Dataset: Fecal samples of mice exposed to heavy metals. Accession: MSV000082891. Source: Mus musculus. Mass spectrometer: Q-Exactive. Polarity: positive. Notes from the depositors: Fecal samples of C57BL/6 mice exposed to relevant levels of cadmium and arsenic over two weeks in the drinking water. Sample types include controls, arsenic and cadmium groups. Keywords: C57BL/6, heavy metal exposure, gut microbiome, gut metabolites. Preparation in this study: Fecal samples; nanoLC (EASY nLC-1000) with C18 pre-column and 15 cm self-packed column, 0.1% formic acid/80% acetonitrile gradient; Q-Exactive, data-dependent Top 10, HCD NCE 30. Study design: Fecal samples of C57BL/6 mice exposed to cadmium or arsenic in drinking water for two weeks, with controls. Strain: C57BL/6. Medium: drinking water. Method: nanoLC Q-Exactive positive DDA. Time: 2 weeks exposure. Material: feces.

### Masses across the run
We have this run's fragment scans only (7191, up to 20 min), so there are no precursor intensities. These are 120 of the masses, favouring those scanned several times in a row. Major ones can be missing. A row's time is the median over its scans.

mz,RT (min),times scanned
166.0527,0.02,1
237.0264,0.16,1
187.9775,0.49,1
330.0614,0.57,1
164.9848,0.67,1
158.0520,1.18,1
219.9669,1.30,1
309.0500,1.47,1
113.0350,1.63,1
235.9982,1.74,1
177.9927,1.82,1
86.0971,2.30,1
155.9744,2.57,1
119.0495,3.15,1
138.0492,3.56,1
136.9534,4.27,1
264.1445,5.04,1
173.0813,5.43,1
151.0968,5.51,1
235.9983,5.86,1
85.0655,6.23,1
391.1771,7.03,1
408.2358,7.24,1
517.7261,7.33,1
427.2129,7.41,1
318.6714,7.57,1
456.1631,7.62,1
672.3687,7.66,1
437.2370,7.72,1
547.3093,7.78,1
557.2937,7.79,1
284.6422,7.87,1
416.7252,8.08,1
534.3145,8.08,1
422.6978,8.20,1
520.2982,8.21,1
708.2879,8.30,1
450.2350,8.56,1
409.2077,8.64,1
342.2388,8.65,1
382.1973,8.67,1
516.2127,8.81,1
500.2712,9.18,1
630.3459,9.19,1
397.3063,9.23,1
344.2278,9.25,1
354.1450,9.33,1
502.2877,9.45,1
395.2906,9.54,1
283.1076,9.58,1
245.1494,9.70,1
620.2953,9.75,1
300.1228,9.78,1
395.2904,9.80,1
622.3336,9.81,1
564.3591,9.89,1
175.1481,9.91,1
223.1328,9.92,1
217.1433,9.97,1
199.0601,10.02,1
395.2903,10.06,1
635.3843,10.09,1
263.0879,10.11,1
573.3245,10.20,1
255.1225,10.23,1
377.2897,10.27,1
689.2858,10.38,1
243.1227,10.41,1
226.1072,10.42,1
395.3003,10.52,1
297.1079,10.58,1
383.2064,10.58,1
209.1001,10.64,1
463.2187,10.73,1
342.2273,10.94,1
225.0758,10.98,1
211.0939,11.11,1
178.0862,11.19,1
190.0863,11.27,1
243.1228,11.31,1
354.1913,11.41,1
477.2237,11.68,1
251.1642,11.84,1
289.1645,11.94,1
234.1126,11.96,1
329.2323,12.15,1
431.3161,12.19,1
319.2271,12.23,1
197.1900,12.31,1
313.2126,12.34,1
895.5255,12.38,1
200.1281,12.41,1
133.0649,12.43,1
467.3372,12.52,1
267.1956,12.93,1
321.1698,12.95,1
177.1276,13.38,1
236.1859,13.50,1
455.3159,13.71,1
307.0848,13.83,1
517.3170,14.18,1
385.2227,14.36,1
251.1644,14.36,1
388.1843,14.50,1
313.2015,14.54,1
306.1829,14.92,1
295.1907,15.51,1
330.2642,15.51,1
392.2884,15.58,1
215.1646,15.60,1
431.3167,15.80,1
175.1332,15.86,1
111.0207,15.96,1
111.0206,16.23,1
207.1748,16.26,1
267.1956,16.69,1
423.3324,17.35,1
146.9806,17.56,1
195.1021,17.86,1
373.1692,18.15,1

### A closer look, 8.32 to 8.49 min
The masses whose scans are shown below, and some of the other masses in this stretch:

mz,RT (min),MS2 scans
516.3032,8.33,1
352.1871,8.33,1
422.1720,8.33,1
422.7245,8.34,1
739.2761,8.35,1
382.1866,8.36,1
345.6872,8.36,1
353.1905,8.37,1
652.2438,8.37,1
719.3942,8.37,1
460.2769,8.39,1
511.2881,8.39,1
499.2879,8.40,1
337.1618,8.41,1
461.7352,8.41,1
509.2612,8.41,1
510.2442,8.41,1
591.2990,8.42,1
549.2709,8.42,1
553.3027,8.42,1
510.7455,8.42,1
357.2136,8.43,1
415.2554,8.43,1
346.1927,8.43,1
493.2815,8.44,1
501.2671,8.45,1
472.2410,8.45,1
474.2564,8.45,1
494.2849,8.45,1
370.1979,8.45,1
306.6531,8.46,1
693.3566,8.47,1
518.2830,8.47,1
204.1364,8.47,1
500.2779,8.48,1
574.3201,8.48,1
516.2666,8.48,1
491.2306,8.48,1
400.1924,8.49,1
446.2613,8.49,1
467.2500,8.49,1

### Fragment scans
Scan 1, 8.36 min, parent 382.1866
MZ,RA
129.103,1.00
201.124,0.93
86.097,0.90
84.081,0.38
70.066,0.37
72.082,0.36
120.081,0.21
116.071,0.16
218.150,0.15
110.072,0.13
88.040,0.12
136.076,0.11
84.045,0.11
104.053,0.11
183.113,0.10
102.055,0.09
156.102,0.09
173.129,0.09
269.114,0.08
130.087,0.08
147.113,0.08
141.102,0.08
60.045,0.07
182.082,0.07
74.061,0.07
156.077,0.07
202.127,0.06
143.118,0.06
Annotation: Low-mass fragments fit 156.077 C6H10N3O2+, 147.113 C6H15N2O2+, 120.081 C8H10N+, 116.071 C5H10NO2+, 110.072 C5H8N3+, 102.055 C4H8NO2+, 88.040 C3H6NO2+, 86.097 C5H12N+, 84.081 C5H10N+, 84.045 C4H6NO+, 74.061 C3H8NO+, 72.082 C4H10N+, 70.066 C4H8N+, 60.045 C2H6NO+. Commonly read as 120.081 (phenylalanine immonium), 86.097 (leucine or isoleucine immonium), 84.081 (lysine or pipecolate immonium), though other structures fit.

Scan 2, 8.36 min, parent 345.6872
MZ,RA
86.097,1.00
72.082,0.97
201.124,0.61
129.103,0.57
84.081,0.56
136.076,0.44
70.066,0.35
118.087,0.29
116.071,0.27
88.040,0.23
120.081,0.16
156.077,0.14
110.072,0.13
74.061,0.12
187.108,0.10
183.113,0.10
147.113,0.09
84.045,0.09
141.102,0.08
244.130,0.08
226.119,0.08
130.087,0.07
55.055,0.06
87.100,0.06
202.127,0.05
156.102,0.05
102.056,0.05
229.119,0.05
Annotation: Low-mass fragments fit 120.081 C8H10N+, 118.087 C5H12NO2+, 116.071 C5H10NO2+, 110.072 C5H8N3+, 88.040 C3H6NO2+, 86.097 C5H12N+, 84.081 C5H10N+, 84.045 C4H6NO+, 74.061 C3H8NO+, 72.082 C4H10N+, 70.066 C4H8N+, 55.055 C4H7+. Commonly read as 120.081 (phenylalanine immonium), 86.097 (leucine or isoleucine immonium), 84.081 (lysine or pipecolate immonium), though other structures fit.

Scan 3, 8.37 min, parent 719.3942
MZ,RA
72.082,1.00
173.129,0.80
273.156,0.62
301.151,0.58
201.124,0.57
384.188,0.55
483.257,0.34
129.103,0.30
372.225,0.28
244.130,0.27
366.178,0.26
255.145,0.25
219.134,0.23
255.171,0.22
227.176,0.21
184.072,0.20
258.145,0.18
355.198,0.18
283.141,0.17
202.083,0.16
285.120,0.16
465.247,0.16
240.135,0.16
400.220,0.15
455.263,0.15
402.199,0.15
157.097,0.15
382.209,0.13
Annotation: Low-mass fragments fit 72.082 C4H10N+.

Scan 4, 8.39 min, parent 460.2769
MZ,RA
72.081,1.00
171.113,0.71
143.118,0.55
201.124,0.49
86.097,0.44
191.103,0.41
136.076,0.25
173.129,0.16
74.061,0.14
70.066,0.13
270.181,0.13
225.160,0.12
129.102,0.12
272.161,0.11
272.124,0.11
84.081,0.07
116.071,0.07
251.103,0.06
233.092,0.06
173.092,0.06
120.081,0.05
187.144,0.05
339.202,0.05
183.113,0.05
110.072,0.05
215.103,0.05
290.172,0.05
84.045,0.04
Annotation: C20H38N5O7+; most likely C20H37N5O7 as [M+H]+. No structure assigned. Estimated probability 0.98. Class: Carboxylic acids and derivatives.
Assigned peaks:
- 290.172: C12H24N3O5+
- 272.161: C12H22N3O4+
- 272.124: C11H18N3O5+
- 270.181: C13H24N3O3+
- 233.092: C12H13N2O3+
- 225.160: C12H21N2O2+
- 215.103: C9H15N2O4+
- 201.124: C9H17N2O3+
- 191.103: C7H15N2O4+
- 187.144: C9H19N2O2+
- 183.113: C9H15N2O2+
- 173.129: C8H17N2O2+
- 173.092: C7H13N2O3+
- 171.113: C8H15N2O2+
- 143.118: C7H15N2O+
- 136.076: C8H10NO+
- 129.102: C6H13N2O+
- 120.081: C8H10N+
- 116.071: C5H10NO2+
- 110.072: C5H8N3+
- 86.097: C5H12N+
- 84.081: C5H10N+
- 84.045: C4H6NO+
- 74.061: C3H8NO+
- 72.081: C4H10N+
- 70.066: C4H8N+

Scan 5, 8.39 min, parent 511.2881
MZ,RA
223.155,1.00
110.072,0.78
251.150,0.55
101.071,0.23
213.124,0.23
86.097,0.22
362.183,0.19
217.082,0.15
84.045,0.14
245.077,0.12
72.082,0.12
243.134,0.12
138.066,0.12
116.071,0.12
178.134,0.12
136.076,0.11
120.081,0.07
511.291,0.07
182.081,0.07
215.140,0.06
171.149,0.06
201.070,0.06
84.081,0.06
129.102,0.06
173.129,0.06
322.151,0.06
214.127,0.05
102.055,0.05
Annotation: C23H39N6O7+; most likely C23H38N6O7 as [M+H]+. No structure assigned. Estimated probability 0.98. Class: Polypeptides.
Assigned peaks:
- 511.291: C23H39N6O7+ (precursor)
- 362.183: C17H24N5O4+
- 322.151: C14H20N5O4+
- 245.077: C9H13N2O6+
- 243.134: C11H19N2O4+
- 217.082: C8H13N2O5+
- 215.140: C10H19N2O3+
- 213.124: C10H17N2O3+
- 201.070: C16H9+
- 182.081: C9H12NO3+
- 178.134: C10H16N3+
- 173.129: C8H17N2O2+
- 171.149: C9H19N2O+
- 138.066: C6H8N3O+
- 136.076: C8H10NO+
- 129.102: C6H13N2O+
- 120.081: C8H10N+
- 116.071: C5H10NO2+
- 110.072: C5H8N3+
- 102.055: C4H8NO2+
- 101.071: C4H9N2O+
- 86.097: C5H12N+
- 84.081: C5H10N+
- 84.045: C4H6NO+
- 72.082: C4H10N+

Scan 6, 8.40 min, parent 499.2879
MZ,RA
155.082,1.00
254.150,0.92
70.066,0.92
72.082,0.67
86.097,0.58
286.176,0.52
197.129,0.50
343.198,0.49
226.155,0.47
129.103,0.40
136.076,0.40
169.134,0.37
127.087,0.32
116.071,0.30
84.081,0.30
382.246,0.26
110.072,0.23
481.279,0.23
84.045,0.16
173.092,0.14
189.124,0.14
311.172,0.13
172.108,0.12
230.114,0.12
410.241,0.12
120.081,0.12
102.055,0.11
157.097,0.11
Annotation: Best ion formula, uncertain: C22H39N6O7+. Estimated probability 0.59.
Assigned peaks:
- 481.279: C22H37N6O6+ (H2O lost)
- 410.241: C19H32N5O5+ (C3H7NO2 lost)
- 382.246: C18H32N5O4+
- 343.198: C15H27N4O5+
- 311.172: C14H23N4O4+
- 286.176: C13H24N3O4+
- 254.150: C12H20N3O3+
- 230.114: C9H16N3O4+
- 226.155: C11H20N3O2+
- 197.129: C10H17N2O2+
- 189.124: C8H17N2O3+
- 173.092: C7H13N2O3+
- 172.108: C7H14N3O2+
- 169.134: C9H17N2O+
- 157.097: C7H13N2O2+
- 155.082: C7H11N2O2+
- 136.076: C8H10NO+
- 129.103: C6H13N2O+
- 127.087: C6H11N2O+
- 120.081: C8H10N+
- 116.071: C5H10NO2+
- 110.072: C5H8N3+
- 102.055: C4H8NO2+
- 86.097: C5H12N+
- 84.081: C5H10N+
- 84.045: C4H6NO+
- 72.082: C4H10N+
- 70.066: C4H8N+

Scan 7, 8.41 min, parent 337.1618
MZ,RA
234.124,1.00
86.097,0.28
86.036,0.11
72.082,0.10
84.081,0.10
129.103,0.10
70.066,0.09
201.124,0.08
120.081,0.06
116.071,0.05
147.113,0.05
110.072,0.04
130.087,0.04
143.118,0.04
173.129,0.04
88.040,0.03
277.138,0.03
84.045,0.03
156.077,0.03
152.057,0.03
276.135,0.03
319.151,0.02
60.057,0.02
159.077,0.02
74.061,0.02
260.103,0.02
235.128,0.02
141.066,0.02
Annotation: Likely metal adduct ion. Estimated probability 0.54.

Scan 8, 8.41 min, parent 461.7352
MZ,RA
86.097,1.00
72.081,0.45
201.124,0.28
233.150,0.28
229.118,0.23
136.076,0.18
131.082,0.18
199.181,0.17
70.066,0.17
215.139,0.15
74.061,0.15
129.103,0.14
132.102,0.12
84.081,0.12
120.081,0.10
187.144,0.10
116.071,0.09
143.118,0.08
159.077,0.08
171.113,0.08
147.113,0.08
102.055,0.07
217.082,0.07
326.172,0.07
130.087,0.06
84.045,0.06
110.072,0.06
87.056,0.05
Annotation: Low-mass fragments fit 159.077 C6H11N2O3+, 147.113 C6H15N2O2+, 131.082 C5H11N2O2+, 120.081 C8H10N+, 116.071 C5H10NO2+, 110.072 C5H8N3+, 102.055 C4H8NO2+, 87.056 C3H7N2O+, 86.097 C5H12N+, 84.081 C5H10N+, 84.045 C4H6NO+, 74.061 C3H8NO+, 72.081 C4H10N+, 70.066 C4H8N+. Commonly read as 86.097 (leucine or isoleucine immonium), 70.066 (proline immonium), though other structures fit.

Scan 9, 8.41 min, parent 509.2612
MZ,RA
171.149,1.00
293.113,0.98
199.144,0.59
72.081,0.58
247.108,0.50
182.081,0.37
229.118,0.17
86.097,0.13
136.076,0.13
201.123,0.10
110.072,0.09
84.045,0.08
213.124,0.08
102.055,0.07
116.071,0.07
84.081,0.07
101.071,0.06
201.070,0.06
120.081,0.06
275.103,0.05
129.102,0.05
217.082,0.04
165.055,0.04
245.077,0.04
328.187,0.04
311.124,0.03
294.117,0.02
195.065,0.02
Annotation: C24H37N4O8+; most likely C24H36N4O8 as [M+H]+. No structure assigned. Estimated probability 1.00.
Candidates for C24H36N4O8 [M+H]+, with the chance of each:
- CC(C)C(N)C(=O)NC(C(=O)NC(CCC(=O)O)C(=O)NC(Cc1ccc(O)cc1)C(=O)O)C(C)C (in silico), p=12%
- not listed, p=88%
Assigned peaks:
- 293.113: C14H17N2O5+
- 275.103: C14H15N2O4+
- 247.108: C13H15N2O3+
- 229.118: C10H17N2O4+
- 217.082: C8H13N2O5+
- 213.124: C10H17N2O3+
- 201.123: C9H17N2O3+
- 199.144: C10H19N2O2+
- 182.081: C9H12NO3+
- 171.149: C9H19N2O+
- 165.055: C9H9O3+
- 136.076: C8H10NO+
- 129.102: C6H13N2O+
- 120.081: C8H10N+
- 116.071: C5H10NO2+
- 110.072: C5H8N3+
- 102.055: C4H8NO2+
- 101.071: C4H9N2O+
- 86.097: C5H12N+
- 84.081: C5H10N+
- 84.045: C4H6NO+
- 72.081: C4H10N+

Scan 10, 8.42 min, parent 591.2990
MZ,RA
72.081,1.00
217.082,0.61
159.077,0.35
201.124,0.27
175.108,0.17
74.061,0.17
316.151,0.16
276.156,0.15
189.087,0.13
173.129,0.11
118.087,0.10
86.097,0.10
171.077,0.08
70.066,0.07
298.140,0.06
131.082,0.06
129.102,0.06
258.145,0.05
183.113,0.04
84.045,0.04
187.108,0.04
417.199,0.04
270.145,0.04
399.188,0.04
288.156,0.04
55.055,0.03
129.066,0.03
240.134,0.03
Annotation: Low-mass fragments fit 171.077 C7H11N2O3+, 159.077 C6H11N2O3+, 131.082 C5H11N2O2+, 118.087 C5H12NO2+, 86.097 C5H12N+, 74.061 C3H8NO+, 72.081 C4H10N+, 70.066 C4H8N+.

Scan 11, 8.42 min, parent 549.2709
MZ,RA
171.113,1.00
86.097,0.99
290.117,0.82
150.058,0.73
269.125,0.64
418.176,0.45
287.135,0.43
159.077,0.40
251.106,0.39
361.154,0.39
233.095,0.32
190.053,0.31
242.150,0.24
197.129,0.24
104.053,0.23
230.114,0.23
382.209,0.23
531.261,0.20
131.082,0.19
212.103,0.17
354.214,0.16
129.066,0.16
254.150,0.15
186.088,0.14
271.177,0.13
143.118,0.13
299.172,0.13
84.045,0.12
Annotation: Losses from the precursor: H2O to 531.261. Low-mass fragments fit 159.077 C6H11N2O3+, 131.082 C5H11N2O2+, 129.066 C5H9N2O2+, 86.097 C5H12N+, 84.045 C4H6NO+. Commonly read as 86.097 (leucine or isoleucine immonium), though other structures fit.

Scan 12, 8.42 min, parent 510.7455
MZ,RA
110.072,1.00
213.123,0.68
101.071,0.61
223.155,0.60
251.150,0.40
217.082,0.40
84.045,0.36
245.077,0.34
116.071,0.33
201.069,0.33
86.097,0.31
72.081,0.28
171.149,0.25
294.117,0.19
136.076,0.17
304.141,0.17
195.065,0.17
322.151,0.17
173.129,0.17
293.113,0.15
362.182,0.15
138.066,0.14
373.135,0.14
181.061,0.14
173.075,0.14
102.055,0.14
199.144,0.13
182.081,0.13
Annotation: Low-mass fragments fit 138.066 C6H8N3O+, 116.071 C5H10NO2+, 110.072 C5H8N3+, 102.055 C4H8NO2+, 101.071 C4H9N2O+, 86.097 C5H12N+, 84.045 C4H6NO+, 72.081 C4H10N+. Commonly read as 110.072 (histidine immonium), 86.097 (leucine or isoleucine immonium), 84.045 (glutamate or glutamine fragment), though other structures fit.

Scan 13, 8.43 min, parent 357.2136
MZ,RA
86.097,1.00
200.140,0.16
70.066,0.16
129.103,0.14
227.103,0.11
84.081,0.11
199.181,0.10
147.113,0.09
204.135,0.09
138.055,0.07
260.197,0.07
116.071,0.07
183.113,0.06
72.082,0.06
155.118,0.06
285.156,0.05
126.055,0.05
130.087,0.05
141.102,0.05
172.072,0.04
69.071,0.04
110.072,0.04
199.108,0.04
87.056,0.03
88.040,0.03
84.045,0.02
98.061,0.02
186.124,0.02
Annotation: C16H29N4O5+; most likely C16H28N4O5 as [M+H]+. No structure assigned. Estimated probability 0.88.
Assigned peaks:
- 285.156: C12H21N4O4+ (C4H8O lost)
- 260.197: C12H26N3O3+ (C4H3NO2 lost)
- 227.103: C10H15N2O4+
- 204.135: C8H18N3O3+
- 200.140: C9H18N3O2+
- 199.181: C11H23N2O+
- 183.113: C9H15N2O2+
- 172.072: C6H10N3O3+
- 155.118: C8H15N2O+
- 147.113: C6H15N2O2+
- 141.102: C7H13N2O+
- 138.055: C7H8NO2+
- 130.087: C6H12NO2+
- 129.103: C6H13N2O+
- 126.055: C6H8NO2+
- 116.071: C5H10NO2+
- 86.097: C5H12N+
- 84.081: C5H10N+
- 72.082: C4H10N+
- 70.066: C4H8N+

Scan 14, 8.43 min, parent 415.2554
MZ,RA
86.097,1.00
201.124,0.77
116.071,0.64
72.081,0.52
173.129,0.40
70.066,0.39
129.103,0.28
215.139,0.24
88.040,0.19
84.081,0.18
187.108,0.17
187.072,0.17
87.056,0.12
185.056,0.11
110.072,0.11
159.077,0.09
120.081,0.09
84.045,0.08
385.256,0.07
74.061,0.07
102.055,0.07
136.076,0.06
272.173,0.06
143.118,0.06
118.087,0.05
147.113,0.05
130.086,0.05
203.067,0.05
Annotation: C19H35N4O6+; most likely C19H34N4O6 as [M+H]+. No structure assigned. Estimated probability 0.98.
Assigned peaks:
- 215.139: C10H19N2O3+
- 203.067: C7H11N2O5+
- 201.124: C9H17N2O3+
- 187.108: C8H15N2O3+
- 187.072: C7H11N2O4+
- 185.056: C7H9N2O4+
- 173.129: C8H17N2O2+
- 159.077: C6H11N2O3+
- 147.113: C6H15N2O2+
- 143.118: C7H15N2O+
- 136.076: C8H10NO+
- 130.086: C6H12NO2+
- 129.103: C6H13N2O+
- 120.081: C8H10N+
- 118.087: C5H12NO2+
- 116.071: C5H10NO2+
- 110.072: C5H8N3+
- 102.055: C4H8NO2+
- 88.040: C3H6NO2+
- 87.056: C3H7N2O+
- 86.097: C5H12N+
- 84.081: C5H10N+
- 84.045: C4H6NO+
- 74.061: C3H8NO+
- 72.081: C4H10N+
- 70.066: C4H8N+

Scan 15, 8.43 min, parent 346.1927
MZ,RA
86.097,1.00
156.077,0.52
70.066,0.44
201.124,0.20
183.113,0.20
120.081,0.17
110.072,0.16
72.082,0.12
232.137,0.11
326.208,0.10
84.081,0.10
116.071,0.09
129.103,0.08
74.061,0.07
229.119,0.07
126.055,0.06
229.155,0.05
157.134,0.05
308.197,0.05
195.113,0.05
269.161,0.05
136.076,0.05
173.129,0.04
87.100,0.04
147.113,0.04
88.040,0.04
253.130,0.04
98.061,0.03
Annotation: Tentative formulas, best first: C19H25FN3O2+, score 0.16. Low-mass fragments fit 156.077 C6H10N3O2+, 120.081 C8H10N+, 116.071 C5H10NO2+, 110.072 C5H8N3+, 86.097 C5H12N+, 84.081 C5H10N+, 74.061 C3H8NO+, 72.082 C4H10N+, 70.066 C4H8N+. Commonly read as 120.081 (phenylalanine immonium), 110.072 (histidine immonium), 86.097 (leucine or isoleucine immonium), though other structures fit.

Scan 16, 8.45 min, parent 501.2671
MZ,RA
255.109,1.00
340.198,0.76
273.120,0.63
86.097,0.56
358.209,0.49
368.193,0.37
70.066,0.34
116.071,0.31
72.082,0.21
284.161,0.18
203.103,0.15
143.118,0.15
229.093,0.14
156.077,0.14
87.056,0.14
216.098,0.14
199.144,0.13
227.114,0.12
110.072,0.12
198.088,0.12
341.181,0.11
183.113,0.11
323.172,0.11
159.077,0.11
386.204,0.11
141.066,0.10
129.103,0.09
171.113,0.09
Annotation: C21H37N6O8+; most likely C21H36N6O8 as [M+H]+. No structure assigned. Estimated probability 0.94. Class: Polypeptides.
Assigned peaks:
- 386.204: C16H28N5O6+
- 368.193: C16H26N5O5+
- 358.209: C15H28N5O5+
- 284.161: C13H22N3O4+
- 273.120: C10H17N4O5+
- 216.098: C8H14N3O4+
- 203.103: C8H15N2O4+
- 199.144: C10H19N2O2+
- 198.088: C8H12N3O3+
- 183.113: C9H15N2O2+
- 171.113: C8H15N2O2+
- 159.077: C6H11N2O3+
- 156.077: C6H10N3O2+
- 143.118: C7H15N2O+
- 141.066: C6H9N2O2+
- 129.103: C6H13N2O+
- 116.071: C5H10NO2+
- 110.072: C5H8N3+
- 87.056: C3H7N2O+
- 86.097: C5H12N+
- 72.082: C4H10N+
- 70.066: C4H8N+

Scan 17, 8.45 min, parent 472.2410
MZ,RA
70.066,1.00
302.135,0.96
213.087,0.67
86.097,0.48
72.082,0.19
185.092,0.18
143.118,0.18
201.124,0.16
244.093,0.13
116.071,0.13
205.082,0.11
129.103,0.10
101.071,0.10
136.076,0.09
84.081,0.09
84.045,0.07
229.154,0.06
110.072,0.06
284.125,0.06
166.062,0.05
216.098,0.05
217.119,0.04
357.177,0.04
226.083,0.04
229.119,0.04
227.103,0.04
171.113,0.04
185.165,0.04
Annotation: C20H34N5O8+; most likely C20H33N5O8 as [M+H]+. No structure assigned. Estimated probability 0.99. Class: Polypeptides.
Assigned peaks:
- 357.177: C15H25N4O6+
- 302.135: C12H20N3O6+
- 284.125: C12H18N3O5+
- 244.093: C9H14N3O5+
- 229.119: C10H17N2O4+
- 226.083: C9H12N3O4+
- 217.119: C9H17N2O4+
- 216.098: C8H14N3O4+
- 213.087: C9H13N2O4+
- 205.082: C7H13N2O5+
- 201.124: C9H17N2O3+
- 185.165: C10H21N2O+
- 185.092: C8H13N2O3+
- 171.113: C8H15N2O2+
- 166.062: C7H8N3O2+
- 143.118: C7H15N2O+
- 136.076: C8H10NO+
- 129.103: C6H13N2O+
- 116.071: C5H10NO2+
- 110.072: C5H8N3+
- 101.071: C4H9N2O+
- 86.097: C5H12N+
- 84.081: C5H10N+
- 84.045: C4H6NO+
- 72.082: C4H10N+
- 70.066: C4H8N+

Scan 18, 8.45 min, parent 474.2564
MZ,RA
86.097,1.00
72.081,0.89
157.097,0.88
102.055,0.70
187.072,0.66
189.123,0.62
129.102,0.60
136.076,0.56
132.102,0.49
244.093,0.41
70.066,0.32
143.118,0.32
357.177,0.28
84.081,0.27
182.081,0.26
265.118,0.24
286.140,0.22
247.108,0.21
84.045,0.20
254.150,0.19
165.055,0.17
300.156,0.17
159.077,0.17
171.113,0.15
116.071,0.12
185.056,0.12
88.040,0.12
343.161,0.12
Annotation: C20H36N5O8+; most likely C20H35N5O8 as [M+H]+. No structure assigned. Estimated probability 1.00. Class: Polypeptides.
Assigned peaks:
- 357.177: C15H25N4O6+
- 343.161: C14H23N4O6+
- 300.156: C13H22N3O5+
- 286.140: C12H20N3O5+
- 265.118: C13H17N2O4+
- 254.150: C12H20N3O3+
- 244.093: C9H14N3O5+
- 189.123: C8H17N2O3+
- 187.072: C7H11N2O4+
- 185.056: C7H9N2O4+
- 182.081: C9H12NO3+
- 171.113: C8H15N2O2+
- 165.055: C9H9O3+
- 159.077: C6H11N2O3+
- 157.097: C7H13N2O2+
- 143.118: C7H15N2O+
- 136.076: C8H10NO+
- 132.102: C6H14NO2+
- 129.102: C6H13N2O+
- 116.071: C5H10NO2+
- 102.055: C4H8NO2+
- 88.040: C3H6NO2+
- 86.097: C5H12N+
- 84.081: C5H10N+
- 84.045: C4H6NO+
- 72.081: C4H10N+
- 70.066: C4H8N+

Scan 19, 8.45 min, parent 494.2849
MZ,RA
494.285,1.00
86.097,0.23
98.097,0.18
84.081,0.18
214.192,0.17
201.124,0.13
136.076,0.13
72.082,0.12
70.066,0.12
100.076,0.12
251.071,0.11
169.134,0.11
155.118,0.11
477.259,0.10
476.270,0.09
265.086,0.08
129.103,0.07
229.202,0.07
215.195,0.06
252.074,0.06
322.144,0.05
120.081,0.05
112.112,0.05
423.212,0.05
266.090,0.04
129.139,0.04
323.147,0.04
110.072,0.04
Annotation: C28H37N4O4+; most likely C28H36N4O4 as [M+H]+. No structure assigned. The selected precursor is its M+1 isotope peak. Estimated probability 0.88.

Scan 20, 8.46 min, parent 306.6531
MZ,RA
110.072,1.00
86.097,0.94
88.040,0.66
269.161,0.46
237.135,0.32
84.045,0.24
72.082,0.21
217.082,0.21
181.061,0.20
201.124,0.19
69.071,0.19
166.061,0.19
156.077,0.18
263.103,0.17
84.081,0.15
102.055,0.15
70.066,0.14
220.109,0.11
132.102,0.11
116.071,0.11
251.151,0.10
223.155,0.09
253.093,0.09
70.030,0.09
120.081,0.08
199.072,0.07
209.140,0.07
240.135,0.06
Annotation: Low-mass fragments fit 102.055 C4H8NO2+, 88.040 C3H6NO2+, 86.097 C5H12N+, 84.081 C5H10N+, 84.045 C4H6NO+, 72.082 C4H10N+, 70.066 C4H8N+, 70.030 C3H4NO+, 69.071 C5H9+. Commonly read as 86.097 (leucine or isoleucine immonium), 84.045 (glutamate or glutamine fragment), though other structures fit.

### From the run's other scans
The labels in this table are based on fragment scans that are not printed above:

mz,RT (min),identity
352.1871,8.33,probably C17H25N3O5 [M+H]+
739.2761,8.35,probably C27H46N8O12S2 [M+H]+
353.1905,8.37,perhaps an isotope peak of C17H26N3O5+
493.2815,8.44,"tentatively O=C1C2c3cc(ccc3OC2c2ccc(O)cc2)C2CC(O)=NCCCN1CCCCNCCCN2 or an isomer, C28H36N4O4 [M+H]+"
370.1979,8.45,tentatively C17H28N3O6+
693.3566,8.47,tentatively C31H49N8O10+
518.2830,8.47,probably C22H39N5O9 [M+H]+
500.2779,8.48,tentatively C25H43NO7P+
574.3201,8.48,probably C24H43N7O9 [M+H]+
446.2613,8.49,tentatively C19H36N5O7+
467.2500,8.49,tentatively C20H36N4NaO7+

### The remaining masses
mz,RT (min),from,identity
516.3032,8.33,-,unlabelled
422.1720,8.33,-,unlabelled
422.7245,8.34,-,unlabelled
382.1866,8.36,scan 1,unlabelled
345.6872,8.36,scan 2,unlabelled
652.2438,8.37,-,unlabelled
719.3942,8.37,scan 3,unlabelled
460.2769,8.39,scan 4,probably C20H37N5O7 [M+H]+
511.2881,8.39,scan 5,probably C23H38N6O7 [M+H]+
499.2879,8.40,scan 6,tentatively C22H39N6O7+
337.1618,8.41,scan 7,probably a metal adduct ion
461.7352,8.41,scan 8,unlabelled
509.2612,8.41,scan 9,probably C24H36N4O8 [M+H]+
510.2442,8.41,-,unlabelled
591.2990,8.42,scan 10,unlabelled
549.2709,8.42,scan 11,unlabelled
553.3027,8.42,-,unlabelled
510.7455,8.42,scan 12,unlabelled
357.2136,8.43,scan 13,probably C16H28N4O5 [M+H]+
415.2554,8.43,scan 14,probably C19H34N4O6 [M+H]+
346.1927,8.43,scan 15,unlabelled
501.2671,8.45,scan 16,probably C21H36N6O8 [M+H]+
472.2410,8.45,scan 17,probably C20H33N5O8 [M+H]+
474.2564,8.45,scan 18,probably C20H35N5O8 [M+H]+
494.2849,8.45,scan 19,perhaps an isotope peak of C28H37N4O4+
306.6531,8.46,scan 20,unlabelled
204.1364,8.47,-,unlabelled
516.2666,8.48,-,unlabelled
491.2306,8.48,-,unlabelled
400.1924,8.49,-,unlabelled